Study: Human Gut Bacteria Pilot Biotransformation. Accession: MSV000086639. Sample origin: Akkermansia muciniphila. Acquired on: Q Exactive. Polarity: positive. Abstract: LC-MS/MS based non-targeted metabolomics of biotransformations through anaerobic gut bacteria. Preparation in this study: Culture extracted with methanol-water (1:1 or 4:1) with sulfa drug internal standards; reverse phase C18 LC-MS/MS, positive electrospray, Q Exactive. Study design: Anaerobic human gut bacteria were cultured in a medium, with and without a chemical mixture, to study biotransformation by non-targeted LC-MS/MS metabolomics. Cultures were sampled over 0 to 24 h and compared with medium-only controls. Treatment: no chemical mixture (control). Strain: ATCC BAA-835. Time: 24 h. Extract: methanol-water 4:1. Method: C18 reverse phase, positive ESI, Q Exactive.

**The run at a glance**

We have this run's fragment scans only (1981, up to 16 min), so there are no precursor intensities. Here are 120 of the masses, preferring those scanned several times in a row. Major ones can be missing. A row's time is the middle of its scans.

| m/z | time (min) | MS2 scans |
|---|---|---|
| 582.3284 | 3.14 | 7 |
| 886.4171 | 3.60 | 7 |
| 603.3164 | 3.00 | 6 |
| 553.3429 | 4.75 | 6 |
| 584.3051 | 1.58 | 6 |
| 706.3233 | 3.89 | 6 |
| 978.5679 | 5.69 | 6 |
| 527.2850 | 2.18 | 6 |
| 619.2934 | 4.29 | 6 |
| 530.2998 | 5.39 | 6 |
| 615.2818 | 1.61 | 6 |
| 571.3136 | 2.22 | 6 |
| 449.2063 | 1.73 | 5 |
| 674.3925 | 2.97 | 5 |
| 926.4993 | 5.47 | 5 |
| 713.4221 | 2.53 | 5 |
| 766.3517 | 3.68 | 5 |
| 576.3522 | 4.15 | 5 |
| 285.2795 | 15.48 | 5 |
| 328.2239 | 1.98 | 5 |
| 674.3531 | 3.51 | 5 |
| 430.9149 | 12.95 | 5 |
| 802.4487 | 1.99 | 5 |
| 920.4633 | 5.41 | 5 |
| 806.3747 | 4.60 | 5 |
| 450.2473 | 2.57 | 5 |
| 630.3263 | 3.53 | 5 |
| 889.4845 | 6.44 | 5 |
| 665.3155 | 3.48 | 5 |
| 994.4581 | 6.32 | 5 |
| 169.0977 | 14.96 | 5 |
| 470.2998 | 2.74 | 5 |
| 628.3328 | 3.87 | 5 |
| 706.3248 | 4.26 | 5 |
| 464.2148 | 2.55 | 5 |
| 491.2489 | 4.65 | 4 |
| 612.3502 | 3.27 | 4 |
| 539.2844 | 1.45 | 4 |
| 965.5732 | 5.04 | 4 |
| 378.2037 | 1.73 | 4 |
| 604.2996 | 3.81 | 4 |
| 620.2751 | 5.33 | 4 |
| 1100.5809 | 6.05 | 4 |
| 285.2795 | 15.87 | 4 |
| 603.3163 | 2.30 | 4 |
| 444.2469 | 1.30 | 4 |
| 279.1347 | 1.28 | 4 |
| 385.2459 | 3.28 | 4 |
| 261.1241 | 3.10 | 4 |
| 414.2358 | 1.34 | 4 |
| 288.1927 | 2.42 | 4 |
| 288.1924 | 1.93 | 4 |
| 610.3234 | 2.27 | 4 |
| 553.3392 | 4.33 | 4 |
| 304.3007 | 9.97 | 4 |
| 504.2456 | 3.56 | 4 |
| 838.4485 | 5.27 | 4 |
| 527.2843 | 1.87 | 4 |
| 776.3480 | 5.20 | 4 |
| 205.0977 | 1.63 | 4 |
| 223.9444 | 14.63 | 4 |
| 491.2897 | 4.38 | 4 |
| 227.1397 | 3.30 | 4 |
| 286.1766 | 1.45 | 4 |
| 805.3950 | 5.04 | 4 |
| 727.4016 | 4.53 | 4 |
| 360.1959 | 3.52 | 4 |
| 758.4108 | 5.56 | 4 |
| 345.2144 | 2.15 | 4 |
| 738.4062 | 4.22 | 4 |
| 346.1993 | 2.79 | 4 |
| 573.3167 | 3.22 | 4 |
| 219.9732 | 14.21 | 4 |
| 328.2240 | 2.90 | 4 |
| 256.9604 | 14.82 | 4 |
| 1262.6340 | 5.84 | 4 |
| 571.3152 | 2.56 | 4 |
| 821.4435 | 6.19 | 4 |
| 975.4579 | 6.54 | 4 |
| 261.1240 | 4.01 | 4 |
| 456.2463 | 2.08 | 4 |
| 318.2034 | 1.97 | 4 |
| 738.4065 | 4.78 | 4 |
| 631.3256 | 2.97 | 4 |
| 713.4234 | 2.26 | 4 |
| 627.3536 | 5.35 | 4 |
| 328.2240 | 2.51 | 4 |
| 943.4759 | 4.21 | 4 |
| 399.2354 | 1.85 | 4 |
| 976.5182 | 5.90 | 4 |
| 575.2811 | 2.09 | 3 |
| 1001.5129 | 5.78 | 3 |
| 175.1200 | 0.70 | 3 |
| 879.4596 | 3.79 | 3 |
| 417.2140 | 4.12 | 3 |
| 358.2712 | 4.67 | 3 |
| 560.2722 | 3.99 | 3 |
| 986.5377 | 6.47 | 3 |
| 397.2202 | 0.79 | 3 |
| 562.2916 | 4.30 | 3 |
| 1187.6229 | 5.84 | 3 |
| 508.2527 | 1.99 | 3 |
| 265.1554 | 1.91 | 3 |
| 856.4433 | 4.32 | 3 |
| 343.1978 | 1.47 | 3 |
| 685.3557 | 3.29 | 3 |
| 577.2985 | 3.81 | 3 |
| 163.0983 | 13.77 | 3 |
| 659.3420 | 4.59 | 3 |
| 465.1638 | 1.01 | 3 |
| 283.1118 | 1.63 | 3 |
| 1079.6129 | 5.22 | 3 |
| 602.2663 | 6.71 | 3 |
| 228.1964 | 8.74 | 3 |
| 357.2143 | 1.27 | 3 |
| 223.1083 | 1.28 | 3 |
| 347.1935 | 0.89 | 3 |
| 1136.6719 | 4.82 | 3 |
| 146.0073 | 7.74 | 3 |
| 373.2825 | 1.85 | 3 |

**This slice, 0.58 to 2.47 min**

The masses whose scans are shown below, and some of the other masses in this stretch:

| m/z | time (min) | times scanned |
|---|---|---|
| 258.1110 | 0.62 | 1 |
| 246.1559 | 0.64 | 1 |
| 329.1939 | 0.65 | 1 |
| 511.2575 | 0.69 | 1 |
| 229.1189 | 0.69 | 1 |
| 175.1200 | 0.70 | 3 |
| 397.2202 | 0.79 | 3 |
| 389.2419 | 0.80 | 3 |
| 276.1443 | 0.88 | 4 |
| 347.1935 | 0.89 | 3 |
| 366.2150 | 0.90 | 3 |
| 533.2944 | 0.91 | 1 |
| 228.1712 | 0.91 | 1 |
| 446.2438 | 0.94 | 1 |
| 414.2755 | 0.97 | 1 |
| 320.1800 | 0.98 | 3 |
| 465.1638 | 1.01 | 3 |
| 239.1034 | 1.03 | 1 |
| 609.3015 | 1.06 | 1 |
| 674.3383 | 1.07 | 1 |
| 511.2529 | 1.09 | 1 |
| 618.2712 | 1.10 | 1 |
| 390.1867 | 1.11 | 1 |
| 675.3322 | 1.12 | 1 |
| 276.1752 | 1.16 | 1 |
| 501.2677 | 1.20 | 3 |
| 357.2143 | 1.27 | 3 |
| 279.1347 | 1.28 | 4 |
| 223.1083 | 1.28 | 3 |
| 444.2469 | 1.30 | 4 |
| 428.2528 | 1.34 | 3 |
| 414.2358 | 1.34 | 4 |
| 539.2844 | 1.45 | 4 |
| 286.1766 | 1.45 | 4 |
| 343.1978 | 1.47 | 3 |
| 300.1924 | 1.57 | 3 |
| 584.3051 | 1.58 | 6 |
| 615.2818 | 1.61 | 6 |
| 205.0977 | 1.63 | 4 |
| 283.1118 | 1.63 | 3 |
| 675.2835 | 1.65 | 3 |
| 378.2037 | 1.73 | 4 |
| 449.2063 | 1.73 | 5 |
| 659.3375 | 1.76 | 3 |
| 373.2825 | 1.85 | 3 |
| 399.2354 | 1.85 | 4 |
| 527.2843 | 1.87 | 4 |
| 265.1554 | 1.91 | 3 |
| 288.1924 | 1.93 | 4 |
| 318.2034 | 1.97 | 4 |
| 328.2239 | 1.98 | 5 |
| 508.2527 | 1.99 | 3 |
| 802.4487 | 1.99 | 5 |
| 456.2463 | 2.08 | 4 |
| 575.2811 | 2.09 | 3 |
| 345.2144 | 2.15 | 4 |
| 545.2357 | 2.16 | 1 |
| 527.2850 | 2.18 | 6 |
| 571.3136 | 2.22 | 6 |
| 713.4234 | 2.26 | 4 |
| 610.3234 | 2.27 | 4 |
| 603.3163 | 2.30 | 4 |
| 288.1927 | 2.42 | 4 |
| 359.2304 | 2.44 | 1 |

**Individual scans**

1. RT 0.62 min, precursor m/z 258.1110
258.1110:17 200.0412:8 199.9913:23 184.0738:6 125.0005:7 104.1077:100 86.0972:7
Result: [M]+ of Glycero-3-phosphocholine (C8H21NO6P); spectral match. C[N+](C)(C)CCOP(=O)(O)OCC(O)CO.
Fragment ions:
- 258.1110 precursor
- 184.0738 C5H15NO4P+ (C3H6O2 lost)
- 125.0005 C2H6O4P+
- 104.1077 C5H14NO+
- 86.0972 C5H12N+

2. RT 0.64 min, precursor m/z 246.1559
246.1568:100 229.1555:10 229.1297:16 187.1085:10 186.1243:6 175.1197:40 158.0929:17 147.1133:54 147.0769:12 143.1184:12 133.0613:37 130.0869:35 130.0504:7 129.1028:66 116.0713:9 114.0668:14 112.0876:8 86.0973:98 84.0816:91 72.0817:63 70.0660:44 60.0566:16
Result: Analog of isoleucylarginine (CCC(C)C(N)C(=O)NC(CCCN=C(N)N)C(=O)O); mass difference -42.0470, -C3H6. (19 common, 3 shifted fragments) Formula C9H19N5O3, [M+H]+. The formula is firmer than the structure.
Fragment ions:
- 246.1568 precursor
- 229.1297 C9H17N4O3+ (NH3 lost)
- 187.1085 C8H15N2O3+ (CH5N3 lost)
- 186.1243 C8H16N3O2+ (CH4N2O lost)
- 175.1197 C6H15N4O2+ (C3H5NO lost)
- 158.0929 C6H12N3O2+ (C3H8N2O lost)
- 147.1133 C6H15N2O2+ (C3H5N3O lost)
- 143.1184 C7H15N2O+
- 130.0869 C6H12NO2+
- 129.1028 C6H13N2O+
- 116.0713 C5H10NO2+
- 114.0668 C4H8N3O+
- 112.0876 C5H10N3+
- 86.0973 C5H12N+
- 84.0816 C5H10N+
- 72.0817 C4H10N+
- 70.0660 C4H8N+

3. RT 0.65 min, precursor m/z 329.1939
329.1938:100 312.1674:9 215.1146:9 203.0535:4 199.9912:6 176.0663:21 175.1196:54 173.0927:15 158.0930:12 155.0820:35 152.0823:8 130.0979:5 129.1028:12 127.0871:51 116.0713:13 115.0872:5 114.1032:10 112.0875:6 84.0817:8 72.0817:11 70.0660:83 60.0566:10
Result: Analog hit: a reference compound | CCC(C)C(N)C(=O)N1CCCC1C(=O)NC(CCCN=C(N)N)C(=O)O | [M+H]+ | delta -56.0626 | -C4H8. (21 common, 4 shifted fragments) That gives C13H24N6O4 ([M+H]+). The formula is firmer than the structure.
Fragment ions:
- 329.1938 precursor
- 312.1674 C13H22N5O4+ (NH3 lost)
- 175.1196 C6H15N4O2+
- 173.0927 C7H13N2O3+
- 158.0930 C6H12N3O2+
- 155.0820 C7H11N2O2+
- 130.0979 C5H12N3O+
- 127.0871 C6H11N2O+
- 116.0713 C5H10NO2+
- 115.0872 C5H11N2O+
- 114.1032 C5H12N3+
- 112.0875 C5H10N3+
- 84.0817 C5H10N+
- 72.0817 C4H10N+
- 70.0660 C4H8N+

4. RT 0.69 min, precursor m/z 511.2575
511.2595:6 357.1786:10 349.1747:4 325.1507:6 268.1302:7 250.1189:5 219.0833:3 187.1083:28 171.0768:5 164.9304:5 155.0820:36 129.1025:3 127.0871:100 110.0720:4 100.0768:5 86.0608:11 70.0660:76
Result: Low-mass fragments fit 171.0768 C7H11N2O3+, 155.0820 C7H11N2O2+, 127.0871 C6H11N2O+, 86.0608 C4H8NO+, 70.0660 C4H8N+. Tentative formulas, best first: C27H35N4O6+ 0.09.

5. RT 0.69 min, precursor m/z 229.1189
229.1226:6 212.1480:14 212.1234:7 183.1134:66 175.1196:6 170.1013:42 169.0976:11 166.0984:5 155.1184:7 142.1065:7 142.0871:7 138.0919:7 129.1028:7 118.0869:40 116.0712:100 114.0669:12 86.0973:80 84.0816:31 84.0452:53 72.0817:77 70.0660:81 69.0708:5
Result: C10H16N2O4, [M+H]+: Pyroglutamylvaline or an isomer (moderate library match). O=C1CCC(C(=O)NC(C(=O)O)C(C)C)N1. Class: Organic acids and derivatives > Carboxylic acids and derivatives.
Fragment ions:
- 183.1134 C9H15N2O2+ (CH2O2 lost)
- 155.1184 C8H15N2O+ (C2H2O3 lost)
- 138.0919 C8H12NO+ (C2H5NO3 lost)
- 118.0869 C5H12NO2+
- 116.0712 C5H10NO2+
- 86.0973 C5H12N+
- 84.0452 C4H6NO+
- 72.0817 C4H10N+
- 70.0660 C4H8N+
- 69.0708 C5H9+

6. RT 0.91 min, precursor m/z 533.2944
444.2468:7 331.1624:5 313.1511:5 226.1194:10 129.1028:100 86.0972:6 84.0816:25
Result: Likely formula C22H40N6O9 ([M+H]+, ion C22H41N6O9+). Likely class: Carboxylic acids and derivatives.
Fragment ions:
- 444.2468 C19H34N5O7+ (C3H7NO2 lost)
- 331.1624 C13H23N4O6+
- 226.1194 C10H16N3O3+
- 129.1028 C6H13N2O+
- 86.0972 C5H12N+
- 84.0816 C5H10N+

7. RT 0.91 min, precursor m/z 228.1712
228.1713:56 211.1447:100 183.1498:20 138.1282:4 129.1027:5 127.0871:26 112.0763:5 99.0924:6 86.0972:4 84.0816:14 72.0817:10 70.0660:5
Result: Ion formula C11H22N3O2+; adduct and structure open. Likely class: Carboxylic acids and derivatives.
Possible structures for C11H21N3O2 [M+H]+ (probability):
- 0.10 3-(4-aminobutyl)-6-propan-2-ylpiperazine-2,5-dione, CC(C)C1NC(=O)C(CCCCN)NC1=O (in silico)
- 0.90 not listed
Fragment ions:
- 228.1713 precursor
- 211.1447 C11H19N2O2+ (NH3 lost)
- 183.1498 C10H19N2O+ (CH3NO lost)
- 129.1027 C6H13N2O+ (C5H9NO lost)
- 127.0871 C6H11N2O+
- 112.0763 C6H10NO+
- 99.0924 C5H11N2+
- 86.0972 C5H12N+
- 84.0816 C5H10N+
- 72.0817 C4H10N+
- 70.0660 C4H8N+

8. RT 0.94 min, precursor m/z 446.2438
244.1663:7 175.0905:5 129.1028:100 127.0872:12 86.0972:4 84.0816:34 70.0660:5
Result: Likely formula C19H35N5O5S ([M+H]+, ion C19H36N5O5S+). Likely class: Polypeptides.
Possible structures for C19H35N5O5S [M+H]+ (probability):
- 0.13 CSCCC(NC(=O)C(C)N)C(=O)NC(CCCCN)C(=O)N1CCCC1C(=O)O (in silico)
- 0.87 not listed
Fragment ions:
- 244.1663 C11H22N3O3+
- 175.0905 C7H15N2OS+
- 129.1028 C6H13N2O+
- 127.0872 C6H11N2O+
- 86.0972 C5H12N+
- 84.0816 C5H10N+
- 70.0660 C4H8N+

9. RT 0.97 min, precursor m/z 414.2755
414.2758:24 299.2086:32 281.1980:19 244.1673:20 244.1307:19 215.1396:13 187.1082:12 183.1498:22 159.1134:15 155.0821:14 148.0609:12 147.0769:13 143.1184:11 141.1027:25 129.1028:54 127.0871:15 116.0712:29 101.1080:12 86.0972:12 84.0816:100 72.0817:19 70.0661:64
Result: Low-mass fragments fit 159.1134 C7H15N2O2+, 155.0821 C7H11N2O2+, 147.0769 C5H11N2O3+, 143.1184 C7H15N2O+, 141.1027 C7H13N2O+, 129.1028 C6H13N2O+, 127.0871 C6H11N2O+, 116.0712 C5H10NO2+, 101.1080 C5H13N2+, 86.0972 C5H12N+, 84.0816 C5H10N+, 72.0817 C4H10N+.

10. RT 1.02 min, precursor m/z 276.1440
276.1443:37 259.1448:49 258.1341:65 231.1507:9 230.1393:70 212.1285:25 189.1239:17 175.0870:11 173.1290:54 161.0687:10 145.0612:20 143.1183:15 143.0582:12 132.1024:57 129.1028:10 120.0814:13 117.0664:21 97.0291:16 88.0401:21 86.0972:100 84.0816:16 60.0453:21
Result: Likely formula C11H19N5O2 ([M+Na]+, ion C11H19N5NaO2+). Likely class: Carboxylic acids and derivatives. This ion alone may not settle the call.
Fragment ions:
- 276.1443 precursor
- 258.1341 C11H17N5NaO+ (H2O lost)
- 230.1393 C10H17N5Na+ (CH2O2 lost)
- 212.1285 C9H16N4O2+•
- 175.0870 C10H11N2O+
- 173.1290 C8H17N2O2+
- 161.0687 C7H10N2NaO+
- 145.0612 C6H8N3Na+•
- 143.1183 C7H15N2O+
- 143.0582 C7H8N2Na+
- 132.1024 C6H14NO2+
- 129.1028 C6H13N2O+
- 120.0814 C8H10N+
- 117.0664 C4H9N2O2+
- 97.0291 C5H5O2+
- 88.0401 C3H6NO2+
- 86.0972 C5H12N+
- 84.0816 C5H10N+
- 60.0453 C2H6NO+

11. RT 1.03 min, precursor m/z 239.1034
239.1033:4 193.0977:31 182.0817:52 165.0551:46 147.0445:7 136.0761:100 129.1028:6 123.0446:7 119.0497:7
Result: C11H14N2O4, seen as [M+H]+. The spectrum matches Gly-Tyr, NCC(O)=NC(Cc1ccc(O)cc1)C(=O)O (MSI level 2).
Fragment ions:
- 239.1033 precursor
- 193.0977 C10H13N2O2+ (CH2O2 lost)
- 182.0817 C9H12NO3+ (C2H3NO lost)
- 165.0551 C9H9O3+ (piece *C(Cc1ccc(O)cc1)C(=O)O)
- 147.0445 C9H7O2+ (C2H8N2O2 lost)
- 136.0761 C8H10NO+ tyrosine immonium
- 123.0446 C7H7O2+
- 119.0497 C8H7O+

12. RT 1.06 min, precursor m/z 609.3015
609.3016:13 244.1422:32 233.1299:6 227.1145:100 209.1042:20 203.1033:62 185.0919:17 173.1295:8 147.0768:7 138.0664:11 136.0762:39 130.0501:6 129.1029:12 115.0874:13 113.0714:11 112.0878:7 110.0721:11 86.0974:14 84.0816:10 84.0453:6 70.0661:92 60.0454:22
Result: Ion formula C26H41N8O9+; adduct and structure open. This ion alone may not settle the call.
Fragment ions:
- 609.3016 precursor
- 244.1422 C9H18N5O3+
- 233.1299 C13H17N2O2+
- 227.1145 C9H15N4O3+
- 209.1042 C9H13N4O2+
- 203.1033 C8H15N2O4+
- 185.0919 C8H13N2O3+
- 173.1295 C8H17N2O2+
- 147.0768 C5H11N2O3+
- 138.0664 C6H8N3O+
- 136.0762 C8H10NO+
- 130.0501 C5H8NO3+
- 129.1029 C6H13N2O+
- 115.0874 C5H11N2O+
- 113.0714 C5H9N2O+
- 112.0878 C5H10N3+
- 110.0721 C5H8N3+
- 86.0974 C5H12N+
- 84.0816 C5H10N+
- 84.0453 C4H6NO+
- 70.0661 C4H8N+
- 60.0454 C2H6NO+

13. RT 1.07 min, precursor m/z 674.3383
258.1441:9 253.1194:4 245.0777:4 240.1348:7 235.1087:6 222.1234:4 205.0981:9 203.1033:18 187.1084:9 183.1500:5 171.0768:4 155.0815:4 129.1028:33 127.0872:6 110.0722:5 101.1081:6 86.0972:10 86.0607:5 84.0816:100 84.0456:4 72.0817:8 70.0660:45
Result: Likely formula C28H47N7O12 ([M+H]+, ion C28H48N7O12+). This scan alone may not settle the call.
Fragment ions:
- 253.1194 C12H17N2O4+
- 240.1348 C11H18N3O3+
- 235.1087 C12H15N2O3+
- 205.0981 C11H13N2O2+
- 203.1033 C8H15N2O4+
- 187.1084 C8H15N2O3+
- 183.1500 C10H19N2O+
- 129.1028 C6H13N2O+
- 127.0872 C6H11N2O+
- 110.0722 C5H8N3+
- 101.1081 C5H13N2+
- 86.0972 C5H12N+
- 86.0607 C4H8NO+
- 84.0816 C5H10N+
- 72.0817 C4H10N+
- 70.0660 C4H8N+

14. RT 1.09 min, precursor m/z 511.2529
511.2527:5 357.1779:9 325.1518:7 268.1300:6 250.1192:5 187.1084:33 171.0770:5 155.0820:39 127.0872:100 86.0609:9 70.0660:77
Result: [M+H]+ of C22H34N6O8; a weak lead is CC(NC(=O)C1CCCN1C(=O)CNC(=O)C1CC(O)CN1C(=O)C1CCCN1C(=O)CN)C(=O)O or something close to it. Likely class: Polypeptides.
Fragment ions:
- 511.2527 precursor
- 357.1779 C15H25N4O6+
- 325.1518 C14H21N4O5+
- 268.1300 C12H18N3O4+
- 250.1192 C12H16N3O3+
- 187.1084 C8H15N2O3+
- 171.0770 C7H11N2O3+
- 155.0820 C7H11N2O2+
- 127.0872 C6H11N2O+
- 86.0609 C4H8NO+
- 70.0660 C4H8N+

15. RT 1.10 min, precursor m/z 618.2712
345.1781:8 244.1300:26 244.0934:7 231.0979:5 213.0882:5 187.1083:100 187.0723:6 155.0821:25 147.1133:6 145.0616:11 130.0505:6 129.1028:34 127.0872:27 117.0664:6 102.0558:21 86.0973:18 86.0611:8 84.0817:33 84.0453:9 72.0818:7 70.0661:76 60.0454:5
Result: Ion formula probably C24H40N7O12+.
Fragment ions:
- 244.1300 C10H18N3O4+
- 244.0934 C9H14N3O5+
- 231.0979 C9H15N2O5+
- 187.1083 C8H15N2O3+
- 187.0723 C7H11N2O4+
- 155.0821 C7H11N2O2+
- 147.1133 C6H15N2O2+
- 145.0616 C5H9N2O3+
- 130.0505 C5H8NO3+
- 129.1028 C6H13N2O+
- 127.0872 C6H11N2O+
- 117.0664 C4H9N2O2+
- 102.0558 C4H8NO2+
- 86.0973 C5H12N+
- 86.0611 C4H8NO+
- 84.0817 C5H10N+
- 84.0453 C4H6NO+
- 72.0818 C4H10N+
- 70.0661 C4H8N+
- 60.0454 C2H6NO+

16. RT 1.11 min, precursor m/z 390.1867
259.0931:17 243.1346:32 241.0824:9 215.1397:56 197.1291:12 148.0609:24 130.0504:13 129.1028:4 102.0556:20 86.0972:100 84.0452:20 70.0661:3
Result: [M+H]+ of C16H27N3O8; a weak lead is Leu-Glu-Glu, CC(C)CC(N)C(=O)NC(CCC(=O)O)C(=O)NC(CCC(=O)O)C(=O)O or something close to it.
Possible structures for C16H27N3O8 [M+H]+ (probability):
- 0.40 Leu-Glu-Glu, CC(C)CC(N)C(=O)NC(CCC(=O)O)C(=O)NC(CCC(=O)O)C(=O)O
- 0.06 Ile-Glu-Glu, CCC(C)C(N)C(=O)NC(CCC(=O)O)C(=O)NC(CCC(=O)O)C(=O)O
- 0.54 not listed
Fragment ions:
- 259.0931 C10H15N2O6+
- 243.1346 C11H19N2O4+
- 241.0824 C10H13N2O5+
- 215.1397 C10H19N2O3+
- 197.1291 C10H17N2O2+
- 148.0609 C5H10NO4+
- 130.0504 C5H8NO3+
- 129.1028 C6H13N2O+
- 102.0556 C4H8NO2+
- 86.0972 C5H12N+
- 84.0452 C4H6NO+

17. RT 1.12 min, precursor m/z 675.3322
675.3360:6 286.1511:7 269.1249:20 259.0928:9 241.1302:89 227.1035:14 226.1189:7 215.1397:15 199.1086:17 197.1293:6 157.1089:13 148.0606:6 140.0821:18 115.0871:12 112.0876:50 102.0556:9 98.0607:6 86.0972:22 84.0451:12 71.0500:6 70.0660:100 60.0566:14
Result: [M+H]+ of C27H46N8O12; a weak lead is CC(C)CC(NC(=O)C(CCC(=O)O)NC(=O)C(N)CCCN=C(N)N)C(=O)NC(CCC(=O)O)C(=O)NC(CCC(=O)O)C(=O)O or something close to it. Likely class: Polypeptides.
Fragment ions:
- 675.3360 precursor
- 259.0928 C10H15N2O6+
- 241.1302 C10H17N4O3+
- 227.1035 C10H15N2O4+
- 226.1189 C10H16N3O3+
- 215.1397 C10H19N2O3+
- 199.1086 C9H15N2O3+
- 197.1293 C10H17N2O2+
- 157.1089 C6H13N4O+
- 148.0606 C5H10NO4+
- 140.0821 C6H10N3O+
- 115.0871 C5H11N2O+
- 112.0876 C5H10N3+
- 102.0556 C4H8NO2+
- 98.0607 C5H8NO+
- 86.0972 C5H12N+
- 84.0451 C4H6NO+
- 71.0500 C4H7O+
- 70.0660 C4H8N+

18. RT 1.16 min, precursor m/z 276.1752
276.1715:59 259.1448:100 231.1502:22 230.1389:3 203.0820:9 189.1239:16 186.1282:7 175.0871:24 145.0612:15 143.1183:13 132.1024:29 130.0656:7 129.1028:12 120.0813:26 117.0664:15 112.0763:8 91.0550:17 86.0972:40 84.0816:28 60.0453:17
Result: Low-mass fragments fit 143.1183 C7H15N2O+, 132.1024 C6H14NO2+, 130.0656 C9H8N+, 129.1028 C6H13N2O+, 120.0813 C8H10N+, 117.0664 C4H9N2O2+, 112.0763 C6H10NO+, 91.0550 C7H7+, 86.0972 C5H12N+, 84.0816 C5H10N+.

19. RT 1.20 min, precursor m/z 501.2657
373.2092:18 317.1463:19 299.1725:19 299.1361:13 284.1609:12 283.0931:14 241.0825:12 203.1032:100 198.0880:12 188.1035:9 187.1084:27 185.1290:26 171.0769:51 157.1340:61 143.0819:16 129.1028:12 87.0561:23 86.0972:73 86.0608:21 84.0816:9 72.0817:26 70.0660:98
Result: Likely formula C21H36N6O8 ([M+H]+, ion C21H37N6O8+). Likely class: Polypeptides. This scan alone may not settle the call.
Possible structures for C21H36N6O8 [M+H]+ (probability):
- 0.13 CC(C)CC(NC(=O)C(C)N)C(=O)NC(CC(N)=O)C(=O)N1CCCC1C(=O)NC(CO)C(=O)O (in silico)
- 0.03 CC(C)CC(NC(=O)C(C)N)C(=O)NC(CC(N)=O)C(=O)NC(CO)C(=O)N1CCCC1C(=O)O
- 0.84 not listed
Fragment ions:
- 373.2092 C16H29N4O6+
- 317.1463 C12H21N4O6+
- 299.1361 C12H19N4O5+
- 284.1609 C13H22N3O4+
- 283.0931 C12H15N2O6+
- 241.0825 C10H13N2O5+
- 203.1032 C8H15N2O4+
- 198.0880 C8H12N3O3+
- 188.1035 C7H14N3O3+
- 187.1084 C8H15N2O3+
- 185.1290 C9H17N2O2+
- 171.0769 C7H11N2O3+
- 157.1340 C8H17N2O+
- 143.0819 C6H11N2O2+
- 129.1028 C6H13N2O+
- 87.0561 C3H7N2O+
- 86.0972 C5H12N+
- 86.0608 C4H8NO+
- 84.0816 C5H10N+
- 72.0817 C4H10N+
- 70.0660 C4H8N+

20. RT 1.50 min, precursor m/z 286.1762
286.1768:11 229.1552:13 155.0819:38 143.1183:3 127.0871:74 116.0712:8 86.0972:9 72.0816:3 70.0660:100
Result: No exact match. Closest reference: diprotin A, CCC(C)C(N)C(=O)N1CCCC1C(=O)NC(C(=O)O)C(C)CC ([M+H]+ 342.2387), shifted by -56.0626 (-C4H8). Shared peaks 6, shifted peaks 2. Likely C13H23N3O4, observed as [M+H]+. The scaffold is a hypothesis.
Fragment ions:
- 286.1768 precursor
- 229.1552 C11H21N2O3+ (C2H3NO lost)
- 155.0819 C7H11N2O2+
- 127.0871 C6H11N2O+
- 116.0712 C5H10NO2+
- 86.0972 C5H12N+
- 72.0816 C4H10N+
- 70.0660 C4H8N+

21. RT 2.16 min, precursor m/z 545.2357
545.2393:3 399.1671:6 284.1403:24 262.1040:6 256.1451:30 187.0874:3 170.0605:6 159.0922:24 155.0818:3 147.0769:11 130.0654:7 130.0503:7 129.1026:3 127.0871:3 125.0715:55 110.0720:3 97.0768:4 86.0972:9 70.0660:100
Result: Likely formula C25H32N6O8 ([M+H]+, ion C25H33N6O8+). Likely class: Polypeptides.
Possible structures for C25H32N6O8 [M+H]+ (probability):
- 0.22 NC(=O)CCC(NC(=O)C(CC(=O)O)NC(=O)C(Cc1c[nH]c2ccccc12)NC(=O)C1CCCN1)C(=O)O (in silico)
- 0.78 not listed
Fragment ions:
- 545.2393 precursor
- 399.1671 C20H23N4O5+
- 284.1403 C16H18N3O2+
- 262.1040 C9H16N3O6+
- 256.1451 C15H18N3O+
- 170.0605 C11H8NO+
- 159.0922 C10H11N2+
- 147.0769 C5H11N2O3+
- 130.0654 C9H8N+
- 130.0503 C5H8NO3+
- 125.0715 C6H9N2O+
- 97.0768 C5H9N2+
- 86.0972 C5H12N+
- 70.0660 C4H8N+

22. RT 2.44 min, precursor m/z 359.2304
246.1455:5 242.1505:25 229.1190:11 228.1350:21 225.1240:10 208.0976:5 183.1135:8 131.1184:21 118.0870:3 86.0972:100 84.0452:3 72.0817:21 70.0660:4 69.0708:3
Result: Likely formula C16H30N4O5 ([M+H]+, ion C16H31N4O5+). Likely class: Carboxylic acids and derivatives.
Possible structures for C16H30N4O5 [M+H]+ (probability):
- 0.19 Ile-Gln-Val, CCC(C)C(N)C(=O)NC(CCC(N)=O)C(=O)NC(C(=O)O)C(C)C
- 0.11 Leu-Gln-Val, CC(C)CC(N)C(=O)NC(CCC(N)=O)C(=O)NC(C(=O)O)C(C)C
- 0.70 not listed
Fragment ions:
- 246.1455 C10H20N3O4+
- 242.1505 C11H20N3O3+
- 229.1190 C10H17N2O4+
- 228.1350 C10H18N3O3+
- 225.1240 C11H17N2O3+
- 183.1135 C9H15N2O2+
- 131.1184 C6H15N2O+
- 86.0972 C5H12N+
- 72.0817 C4H10N+

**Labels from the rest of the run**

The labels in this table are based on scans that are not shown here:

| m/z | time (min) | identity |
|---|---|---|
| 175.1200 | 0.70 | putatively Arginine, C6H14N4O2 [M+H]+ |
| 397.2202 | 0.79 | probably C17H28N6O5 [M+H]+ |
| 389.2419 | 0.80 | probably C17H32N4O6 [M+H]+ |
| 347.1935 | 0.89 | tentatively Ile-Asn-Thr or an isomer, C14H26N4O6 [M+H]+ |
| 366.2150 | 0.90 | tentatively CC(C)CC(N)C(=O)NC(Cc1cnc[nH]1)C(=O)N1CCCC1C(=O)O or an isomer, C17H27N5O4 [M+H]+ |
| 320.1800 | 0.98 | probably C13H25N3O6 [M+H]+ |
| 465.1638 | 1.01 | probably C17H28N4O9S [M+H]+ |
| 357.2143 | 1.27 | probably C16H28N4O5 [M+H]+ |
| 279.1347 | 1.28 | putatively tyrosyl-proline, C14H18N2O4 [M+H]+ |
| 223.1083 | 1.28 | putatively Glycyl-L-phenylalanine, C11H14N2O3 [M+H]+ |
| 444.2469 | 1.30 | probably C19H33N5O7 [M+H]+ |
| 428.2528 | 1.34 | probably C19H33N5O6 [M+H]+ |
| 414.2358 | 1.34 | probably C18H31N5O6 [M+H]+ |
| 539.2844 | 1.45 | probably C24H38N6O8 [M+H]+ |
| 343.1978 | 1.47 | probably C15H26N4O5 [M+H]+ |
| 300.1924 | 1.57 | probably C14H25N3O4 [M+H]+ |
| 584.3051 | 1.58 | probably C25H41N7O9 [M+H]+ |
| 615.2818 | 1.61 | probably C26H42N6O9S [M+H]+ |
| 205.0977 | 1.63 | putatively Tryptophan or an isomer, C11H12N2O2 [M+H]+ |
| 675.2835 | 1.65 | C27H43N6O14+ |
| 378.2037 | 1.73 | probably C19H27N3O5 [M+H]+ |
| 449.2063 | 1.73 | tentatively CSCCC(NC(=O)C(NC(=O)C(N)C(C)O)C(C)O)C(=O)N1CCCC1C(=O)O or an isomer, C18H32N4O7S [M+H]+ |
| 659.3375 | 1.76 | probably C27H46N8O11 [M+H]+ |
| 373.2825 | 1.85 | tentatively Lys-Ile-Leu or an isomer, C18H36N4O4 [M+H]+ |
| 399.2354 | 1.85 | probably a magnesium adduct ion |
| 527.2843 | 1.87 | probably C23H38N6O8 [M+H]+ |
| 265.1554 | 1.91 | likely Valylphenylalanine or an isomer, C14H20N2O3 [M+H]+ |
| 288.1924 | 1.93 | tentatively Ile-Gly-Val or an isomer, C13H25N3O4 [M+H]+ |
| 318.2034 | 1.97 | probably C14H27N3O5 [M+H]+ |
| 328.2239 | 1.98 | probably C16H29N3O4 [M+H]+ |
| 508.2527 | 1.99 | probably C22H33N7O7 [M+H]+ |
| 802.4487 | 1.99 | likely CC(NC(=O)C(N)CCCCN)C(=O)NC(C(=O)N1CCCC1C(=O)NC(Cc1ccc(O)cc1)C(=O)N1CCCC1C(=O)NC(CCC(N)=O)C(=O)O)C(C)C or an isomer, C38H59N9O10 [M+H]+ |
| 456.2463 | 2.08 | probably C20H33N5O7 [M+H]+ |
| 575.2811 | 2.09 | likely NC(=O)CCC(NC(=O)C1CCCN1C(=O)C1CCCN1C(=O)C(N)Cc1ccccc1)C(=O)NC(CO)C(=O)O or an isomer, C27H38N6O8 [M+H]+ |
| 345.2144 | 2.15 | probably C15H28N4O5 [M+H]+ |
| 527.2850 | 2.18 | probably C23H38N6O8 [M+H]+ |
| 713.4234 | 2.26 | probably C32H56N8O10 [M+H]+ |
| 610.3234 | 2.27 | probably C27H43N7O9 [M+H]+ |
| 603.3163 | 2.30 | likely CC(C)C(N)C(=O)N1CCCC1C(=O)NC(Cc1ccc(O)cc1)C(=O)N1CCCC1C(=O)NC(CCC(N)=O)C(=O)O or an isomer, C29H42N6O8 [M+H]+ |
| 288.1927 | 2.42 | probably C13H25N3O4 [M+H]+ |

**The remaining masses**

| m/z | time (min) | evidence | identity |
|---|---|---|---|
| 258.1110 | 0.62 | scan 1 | putatively Glycero-3-phosphocholine, C8H21NO6P [M]+ |
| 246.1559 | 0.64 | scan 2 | probably C9H19N5O3 [M+H]+ |
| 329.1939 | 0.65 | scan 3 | probably C13H24N6O4 [M+H]+ |
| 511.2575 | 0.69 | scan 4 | unlabelled |
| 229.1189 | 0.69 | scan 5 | tentatively Pyroglutamylvaline or an isomer, C10H16N2O4 [M+H]+ |
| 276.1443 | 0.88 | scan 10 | probably C11H19N5O2 [M+Na]+ |
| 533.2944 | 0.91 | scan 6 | probably C22H40N6O9 [M+H]+ |
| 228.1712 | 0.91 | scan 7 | C11H22N3O2+ |
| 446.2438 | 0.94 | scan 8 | probably C19H35N5O5S [M+H]+ |
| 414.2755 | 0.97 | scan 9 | unlabelled |
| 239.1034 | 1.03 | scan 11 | putatively Gly-Tyr, C11H14N2O4 [M+H]+ |
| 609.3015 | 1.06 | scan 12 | probably C26H41N8O9+ |
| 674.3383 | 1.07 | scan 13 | probably C28H47N7O12 [M+H]+ |
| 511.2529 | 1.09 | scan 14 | tentatively CC(NC(=O)C1CCCN1C(=O)CNC(=O)C1CC(O)CN1C(=O)C1CCCN1C(=O)CN)C(=O)O or an isomer, C22H34N6O8 [M+H]+ |
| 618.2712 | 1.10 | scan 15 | tentatively C24H40N7O12+ |
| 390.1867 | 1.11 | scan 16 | tentatively Leu-Glu-Glu or an isomer, C16H27N3O8 [M+H]+ |
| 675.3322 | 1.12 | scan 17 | tentatively CC(C)CC(NC(=O)C(CCC(=O)O)NC(=O)C(N)CCCN=C(N)N)C(=O)NC(CCC(=O)O)C(=O)NC(CCC(=O)O)C(=O)O or an isomer, C27H46N8O12 [M+H]+ |
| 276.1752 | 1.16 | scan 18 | unlabelled |
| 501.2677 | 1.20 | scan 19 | probably C21H36N6O8 [M+H]+ |
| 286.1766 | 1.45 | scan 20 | probably C13H23N3O4 [M+H]+ |
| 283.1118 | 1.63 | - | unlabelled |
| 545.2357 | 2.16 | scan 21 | probably C25H32N6O8 [M+H]+ |
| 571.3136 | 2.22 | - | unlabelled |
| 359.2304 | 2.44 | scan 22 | probably C16H30N4O5 [M+H]+ |